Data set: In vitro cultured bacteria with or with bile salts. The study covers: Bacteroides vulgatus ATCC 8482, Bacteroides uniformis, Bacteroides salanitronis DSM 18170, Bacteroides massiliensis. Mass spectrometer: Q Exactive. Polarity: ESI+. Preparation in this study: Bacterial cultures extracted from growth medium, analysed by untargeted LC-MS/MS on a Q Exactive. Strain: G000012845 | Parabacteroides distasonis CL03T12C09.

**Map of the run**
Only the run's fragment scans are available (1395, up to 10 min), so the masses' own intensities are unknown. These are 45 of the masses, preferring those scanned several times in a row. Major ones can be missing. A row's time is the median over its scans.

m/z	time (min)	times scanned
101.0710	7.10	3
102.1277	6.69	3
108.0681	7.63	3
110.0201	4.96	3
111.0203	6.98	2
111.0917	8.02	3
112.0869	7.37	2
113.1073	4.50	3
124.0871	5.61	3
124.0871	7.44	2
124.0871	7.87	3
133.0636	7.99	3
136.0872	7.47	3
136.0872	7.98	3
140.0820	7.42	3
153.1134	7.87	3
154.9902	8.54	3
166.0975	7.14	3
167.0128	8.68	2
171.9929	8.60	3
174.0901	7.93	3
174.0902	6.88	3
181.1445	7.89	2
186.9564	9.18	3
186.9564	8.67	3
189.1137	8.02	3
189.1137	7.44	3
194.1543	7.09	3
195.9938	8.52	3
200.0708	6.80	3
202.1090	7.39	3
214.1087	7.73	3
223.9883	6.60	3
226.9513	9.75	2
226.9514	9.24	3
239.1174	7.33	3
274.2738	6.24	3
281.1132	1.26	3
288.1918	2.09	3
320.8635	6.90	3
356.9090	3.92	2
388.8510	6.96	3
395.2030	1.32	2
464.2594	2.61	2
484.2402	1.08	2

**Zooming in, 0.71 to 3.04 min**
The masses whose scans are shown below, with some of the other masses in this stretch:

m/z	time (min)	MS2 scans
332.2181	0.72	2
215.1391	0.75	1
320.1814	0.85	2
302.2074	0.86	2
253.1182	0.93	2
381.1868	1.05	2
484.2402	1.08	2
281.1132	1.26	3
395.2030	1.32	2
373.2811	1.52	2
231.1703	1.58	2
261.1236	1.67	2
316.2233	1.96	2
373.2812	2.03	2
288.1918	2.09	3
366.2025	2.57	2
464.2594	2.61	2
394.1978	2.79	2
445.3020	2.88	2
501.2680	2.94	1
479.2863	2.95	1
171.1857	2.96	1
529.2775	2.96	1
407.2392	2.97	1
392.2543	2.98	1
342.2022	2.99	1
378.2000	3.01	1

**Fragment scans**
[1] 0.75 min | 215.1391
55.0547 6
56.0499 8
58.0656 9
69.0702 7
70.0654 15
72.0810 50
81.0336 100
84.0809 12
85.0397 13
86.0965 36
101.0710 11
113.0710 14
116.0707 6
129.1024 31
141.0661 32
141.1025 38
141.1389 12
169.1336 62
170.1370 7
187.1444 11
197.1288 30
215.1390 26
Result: Ion C10H19N2O3+, likely [M+H]+ of C10H18N2O3; structure open. Confidence 0.99.
Candidates for C10H18N2O3 [M+H]+, with the chance of each: 3-butan-2-yl-6-(1-hydroxyethyl)piperazine-2,5-dione, CCC(C)C1NC(=O)C(C(C)O)NC1=O (in silico), p=7%; CC(C)CC1NC(C(C)C(=O)O)NC1=O, p=5%; CC(C)CC1NC(=O)C(C(C)O)NC1=O, p=5%; none of these, p=83%
Annotated peaks: 55.0547 = C4H7+; 56.0499 = C3H6N+; 58.0656 = C3H8N+; 69.0702 = C5H9+; 70.0654 = C4H8N+; 72.0810 = C4H10N+; 81.0336 = C5H5O+; 84.0809 = C5H10N+; 85.0397 = C3H5N2O+; 86.0965 = C5H12N+; 101.0710 = C4H9N2O+; 113.0710 = C5H9N2O+; 116.0707 = C5H10NO2+ loss of C5H9NO; 129.1024 = C6H13N2O+ loss of C4H6O2; 141.0661 = C6H9N2O2+ loss of C4H10O; 141.1025 = C7H13N2O+ loss of C3H6O2; 141.1389 = C8H17N2+ loss of C2H2O3; 169.1336 = C9H17N2O+ loss of CH2O2; 187.1444 = C9H19N2O2+ loss of CO; 197.1288 = C10H17N2O2+ loss of H2O; 215.1390 = C10H19N2O3+ (precursor)

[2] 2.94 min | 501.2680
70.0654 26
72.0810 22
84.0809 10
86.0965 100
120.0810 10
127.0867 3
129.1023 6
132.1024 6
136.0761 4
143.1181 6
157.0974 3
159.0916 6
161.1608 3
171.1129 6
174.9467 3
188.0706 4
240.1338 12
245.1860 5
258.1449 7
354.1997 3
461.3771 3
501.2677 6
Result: Ion C24H38N4NaO6+, likely [M+Na]+ of C24H38N4O6; structure open. Another ion of the same compound would help confirm this. Confidence 0.85.
Annotated peaks: 70.0654 = C4H8N+; 72.0810 = C4H10N+; 84.0809 = C5H10N+; 86.0965 = C5H12N+; 120.0810 = C8H10N+; 129.1023 = C6H13N2O+; 132.1024 = C6H14NO2+; 143.1181 = C7H15N2O+; 159.0916 = C10H11N2+; 171.1129 = C8H15N2O2+; 188.0706 = C11H10NO2+; 240.1338 = C11H18N3O3+; 245.1860 = C12H25N2O3+; 258.1449 = C11H20N3O4+; 501.2677 = C24H38N4NaO6+ (precursor)

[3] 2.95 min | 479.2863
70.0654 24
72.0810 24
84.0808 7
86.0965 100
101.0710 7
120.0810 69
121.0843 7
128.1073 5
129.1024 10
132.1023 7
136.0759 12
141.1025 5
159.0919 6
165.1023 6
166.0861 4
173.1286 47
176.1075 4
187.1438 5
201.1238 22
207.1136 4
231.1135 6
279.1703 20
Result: Elutes with scan 2, and together they fit one molecule, C24H38N4O6, as [M+Na]+ there and [M+H]+ here. So this ion is probably C24H39N4O6+.
Annotated peaks: 70.0654 = C4H8N+; 72.0810 = C4H10N+; 84.0808 = C5H10N+; 86.0965 = C5H12N+; 101.0710 = C4H9N2O+; 120.0810 = C8H10N+; 128.1073 = C7H14NO+; 129.1024 = C6H13N2O+; 132.1023 = C6H14NO2+; 136.0759 = C8H10NO+; 141.1025 = C7H13N2O+; 159.0919 = C10H11N2+; 165.1023 = C9H13N2O+; 166.0861 = C9H12NO2+; 173.1286 = C8H17N2O2+; 176.1075 = C11H14NO+; 187.1438 = C9H19N2O2+; 201.1238 = C9H17N2O3+; 207.1136 = C11H15N2O2+; 231.1135 = C13H15N2O2+; 279.1703 = C15H23N2O3+

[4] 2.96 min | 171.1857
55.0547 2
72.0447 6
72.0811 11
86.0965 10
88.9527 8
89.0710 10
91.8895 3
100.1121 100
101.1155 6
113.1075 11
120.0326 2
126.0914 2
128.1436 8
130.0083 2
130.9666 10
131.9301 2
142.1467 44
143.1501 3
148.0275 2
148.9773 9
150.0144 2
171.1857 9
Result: Ion C10H23N2+, likely [M+H]+ of C10H22N2; structure open. Confidence 0.89.
Candidates for C10H22N2 [M+H]+, with the chance of each: N,N,N',N'-tetraethylethene-1,2-diamine, CCN(C=CN(CC)CC)CC, p=17%; none of these, p=83%
Annotated peaks: 72.0811 = C4H10N+ loss of C6H13N; 86.0965 = C5H12N+ loss of C5H11N; 100.1121 = C6H14N+ loss of C4H9N; 113.1075 = C6H13N2+ loss of C4H10; 128.1436 = C8H18N+ loss of C2H5N; 171.1857 = C10H23N2+ (precursor)

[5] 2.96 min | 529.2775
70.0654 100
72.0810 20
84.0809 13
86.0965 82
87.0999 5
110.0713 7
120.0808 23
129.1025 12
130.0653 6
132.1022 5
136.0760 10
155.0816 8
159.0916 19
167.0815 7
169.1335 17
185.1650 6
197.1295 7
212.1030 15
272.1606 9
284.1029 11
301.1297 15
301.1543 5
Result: Ion C23H41N6O6S+, likely [M+H]+ of C23H40N6O6S; structure open. A better scan would help confirm this. Confidence 0.76.
Candidates for C23H40N6O6S [M+H]+, with the chance of each: CSCCC(NC(=O)C1CCCN1C(=O)C(CCCCN)NC(=O)CNC(=O)C1CCCN1)C(=O)O (in silico), p=12%; none of these, p=88%
Annotated peaks: 70.0654 = C4H8N+; 72.0810 = C4H10N+; 84.0809 = C5H10N+; 86.0965 = C5H12N+; 110.0713 = C5H8N3+; 120.0808 = C8H10N+; 129.1025 = C6H13N2O+; 130.0653 = C9H8N+; 132.1022 = C6H14NO2+; 136.0760 = C8H10NO+; 155.0816 = C7H11N2O2+; 159.0916 = C10H11N2+; 167.0815 = C8H11N2O2+; 169.1335 = C9H17N2O+; 185.1650 = C10H21N2O+; 197.1295 = C10H17N2O2+; 212.1030 = C9H14N3O3+; 272.1606 = C12H22N3O4+; 301.1297 = C7H21N6O5S+

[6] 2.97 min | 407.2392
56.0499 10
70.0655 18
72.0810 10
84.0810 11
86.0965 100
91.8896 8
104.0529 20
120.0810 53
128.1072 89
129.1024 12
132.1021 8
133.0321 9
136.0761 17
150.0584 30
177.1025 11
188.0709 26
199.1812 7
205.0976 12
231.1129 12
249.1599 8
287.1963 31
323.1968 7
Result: Tentative formulas, best first: C18H35N2O8+, score 0.21. Small ions: 136.0761 C8H10NO+, 132.1021 C6H14NO2+, 129.1024 C6H13N2O+, 128.1072 C7H14NO+, 120.0810 C8H10N+, 86.0965 C5H12N+, 84.0810 C5H10N+, 72.0810 C4H10N+, 70.0655 C4H8N+, 56.0499 C3H6N+. Commonly read as 136.0761 (tyrosine immonium), 120.0810 (phenylalanine immonium), 86.0965 (leucine or isoleucine immonium), though other structures fit.

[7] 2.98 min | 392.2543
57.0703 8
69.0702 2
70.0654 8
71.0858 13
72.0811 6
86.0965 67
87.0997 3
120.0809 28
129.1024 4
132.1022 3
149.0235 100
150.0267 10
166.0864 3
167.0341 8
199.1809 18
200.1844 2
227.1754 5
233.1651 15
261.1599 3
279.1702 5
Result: Tentatively Leu-Leu-Phe, CC(C)CC(N)C(=O)NC(CC(C)C)C(=O)NC(Cc1ccccc1)C(=O)O or a related isomer (C21H33N3O4, [M+H]+). Confidence 0.52. Class: Polypeptides.
Candidates for C21H33N3O4 [M+H]+, with the chance of each: Leu-Leu-Phe, CC(C)CC(N)C(=O)NC(CC(C)C)C(=O)NC(Cc1ccccc1)C(=O)O, p=23%; Leu-Ile-Phe, CCC(C)C(NC(=O)C(N)CC(C)C)C(=O)NC(Cc1ccccc1)C(=O)O, p=10%; Ile-Leu-Phe, CCC(C)C(N)C(=O)NC(CC(C)C)C(=O)NC(Cc1ccccc1)C(=O)O, p=6%; Ile-Ile-Phe, CCC(C)C(N)C(=O)NC(C(=O)NC(Cc1ccccc1)C(=O)O)C(C)CC, p=6%; none of these, p=55%
Annotated peaks: 57.0703 = C4H9+; 70.0654 = C4H8N+; 71.0858 = C5H11+; 72.0811 = C4H10N+; 86.0965 = C5H12N+; 120.0809 = C8H10N+; 149.0235 = C8H5O3+; 167.0341 = C8H7O4+; 199.1809 = C11H23N2O+; 227.1754 = C12H23N2O2+; 233.1651 = C14H21N2O+; 279.1702 = C15H23N2O3+

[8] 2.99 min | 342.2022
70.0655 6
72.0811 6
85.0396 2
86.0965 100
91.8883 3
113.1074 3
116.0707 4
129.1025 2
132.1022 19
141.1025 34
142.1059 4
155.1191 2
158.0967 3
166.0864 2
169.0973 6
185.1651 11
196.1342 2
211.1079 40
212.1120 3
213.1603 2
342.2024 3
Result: Tentative composition C16H28N3O5+. Confidence 0.82.
Annotated peaks: 70.0655 = C4H8N+; 72.0811 = C4H10N+; 86.0965 = C5H12N+; 132.1022 = C6H14NO2+; 141.1025 = C7H13N2O+; 169.0973 = C8H13N2O2+; 185.1651 = C10H21N2O+; 211.1079 = C10H15N2O3+; 342.2024 = C16H28N3O5+ (precursor)

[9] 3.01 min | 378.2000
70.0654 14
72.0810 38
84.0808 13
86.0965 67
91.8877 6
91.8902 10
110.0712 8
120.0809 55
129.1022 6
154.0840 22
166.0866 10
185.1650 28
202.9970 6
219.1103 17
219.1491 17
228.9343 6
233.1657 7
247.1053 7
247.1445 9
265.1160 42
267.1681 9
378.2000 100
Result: Ion C17H29N3NaO5+, likely [M+Na]+ of C17H29N3O5; structure open. Confidence 0.76.
Annotated peaks: 70.0654 = C4H8N+; 72.0810 = C4H10N+; 84.0808 = C5H10N+; 86.0965 = C5H12N+; 110.0712 = C5H8N3+; 120.0809 = C8H10N+; 129.1022 = C6H13N2O+; 154.0840 = C6H13NNaO2+; 166.0866 = C9H12NO2+; 185.1650 = C10H21N2O+; 219.1103 = C10H16N2NaO2+; 219.1491 = C13H19N2O+; 233.1657 = C14H21N2O+; 247.1053 = C11H16N2NaO3+; 247.1445 = C14H19N2O2+; 265.1160 = C11H18N2NaO4+; 267.1681 = C12H24N2NaO3+; 378.2000 = C17H29N3NaO5+ (precursor)

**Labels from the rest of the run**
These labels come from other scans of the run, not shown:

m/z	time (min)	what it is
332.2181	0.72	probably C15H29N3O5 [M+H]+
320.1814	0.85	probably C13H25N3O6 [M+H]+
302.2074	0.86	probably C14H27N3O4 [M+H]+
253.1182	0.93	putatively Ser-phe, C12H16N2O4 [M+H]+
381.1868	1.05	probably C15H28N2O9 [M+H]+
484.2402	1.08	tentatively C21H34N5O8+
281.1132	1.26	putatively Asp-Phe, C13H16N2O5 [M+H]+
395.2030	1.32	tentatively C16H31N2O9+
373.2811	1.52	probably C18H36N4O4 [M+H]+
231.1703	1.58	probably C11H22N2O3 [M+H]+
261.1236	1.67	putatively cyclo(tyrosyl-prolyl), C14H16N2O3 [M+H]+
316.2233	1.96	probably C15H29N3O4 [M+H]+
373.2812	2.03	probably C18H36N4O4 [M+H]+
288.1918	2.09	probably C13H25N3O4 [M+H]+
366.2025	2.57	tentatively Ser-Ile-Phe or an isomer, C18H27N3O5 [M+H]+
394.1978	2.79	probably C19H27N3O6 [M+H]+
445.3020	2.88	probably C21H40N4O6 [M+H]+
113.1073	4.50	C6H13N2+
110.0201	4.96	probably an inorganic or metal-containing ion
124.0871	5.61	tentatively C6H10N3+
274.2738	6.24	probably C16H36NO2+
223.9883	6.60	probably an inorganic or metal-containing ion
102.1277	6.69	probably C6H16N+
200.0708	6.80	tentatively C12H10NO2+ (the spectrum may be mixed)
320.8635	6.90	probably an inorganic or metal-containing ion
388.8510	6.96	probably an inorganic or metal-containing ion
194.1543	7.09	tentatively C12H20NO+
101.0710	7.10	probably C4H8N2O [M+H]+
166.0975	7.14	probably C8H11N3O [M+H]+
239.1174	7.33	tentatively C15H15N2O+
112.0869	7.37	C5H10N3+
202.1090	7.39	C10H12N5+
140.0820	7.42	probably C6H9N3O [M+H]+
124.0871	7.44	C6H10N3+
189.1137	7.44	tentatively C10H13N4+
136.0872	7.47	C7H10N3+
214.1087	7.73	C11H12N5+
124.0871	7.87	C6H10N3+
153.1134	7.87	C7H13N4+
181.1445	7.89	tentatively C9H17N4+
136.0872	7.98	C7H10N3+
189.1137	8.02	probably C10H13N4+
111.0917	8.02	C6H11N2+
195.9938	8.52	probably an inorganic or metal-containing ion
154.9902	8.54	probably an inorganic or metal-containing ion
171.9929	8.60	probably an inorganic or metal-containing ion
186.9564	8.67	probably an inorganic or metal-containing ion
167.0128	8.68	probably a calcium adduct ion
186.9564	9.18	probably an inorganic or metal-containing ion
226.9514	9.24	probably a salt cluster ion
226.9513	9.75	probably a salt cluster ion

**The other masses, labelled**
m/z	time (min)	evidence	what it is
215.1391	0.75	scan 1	probably C10H18N2O3 [M+H]+
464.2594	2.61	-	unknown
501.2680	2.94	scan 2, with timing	probably [M+Na]+ of the molecule that gives 479.2863 (C24H38N4O6)
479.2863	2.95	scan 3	probably C24H38N4O6 [M+H]+
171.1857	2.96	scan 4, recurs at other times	probably C10H22N2 [M+H]+ (perhaps background, or a peak's tail)
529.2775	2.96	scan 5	probably C23H40N6O6S [M+H]+
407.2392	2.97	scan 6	unknown
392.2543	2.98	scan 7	tentatively Leu-Leu-Phe or an isomer, C21H33N3O4 [M+H]+
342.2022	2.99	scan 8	tentatively C16H28N3O5+
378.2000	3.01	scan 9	probably C17H29N3O5 [M+Na]+
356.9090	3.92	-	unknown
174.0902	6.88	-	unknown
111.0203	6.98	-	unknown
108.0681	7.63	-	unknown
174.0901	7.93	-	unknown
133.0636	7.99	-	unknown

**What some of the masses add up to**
- At 2.95 min, 2 masses probably come from one molecule, C24H38N4O6: 479.2863 [M+H]+ and 501.2680 [M+Na]+.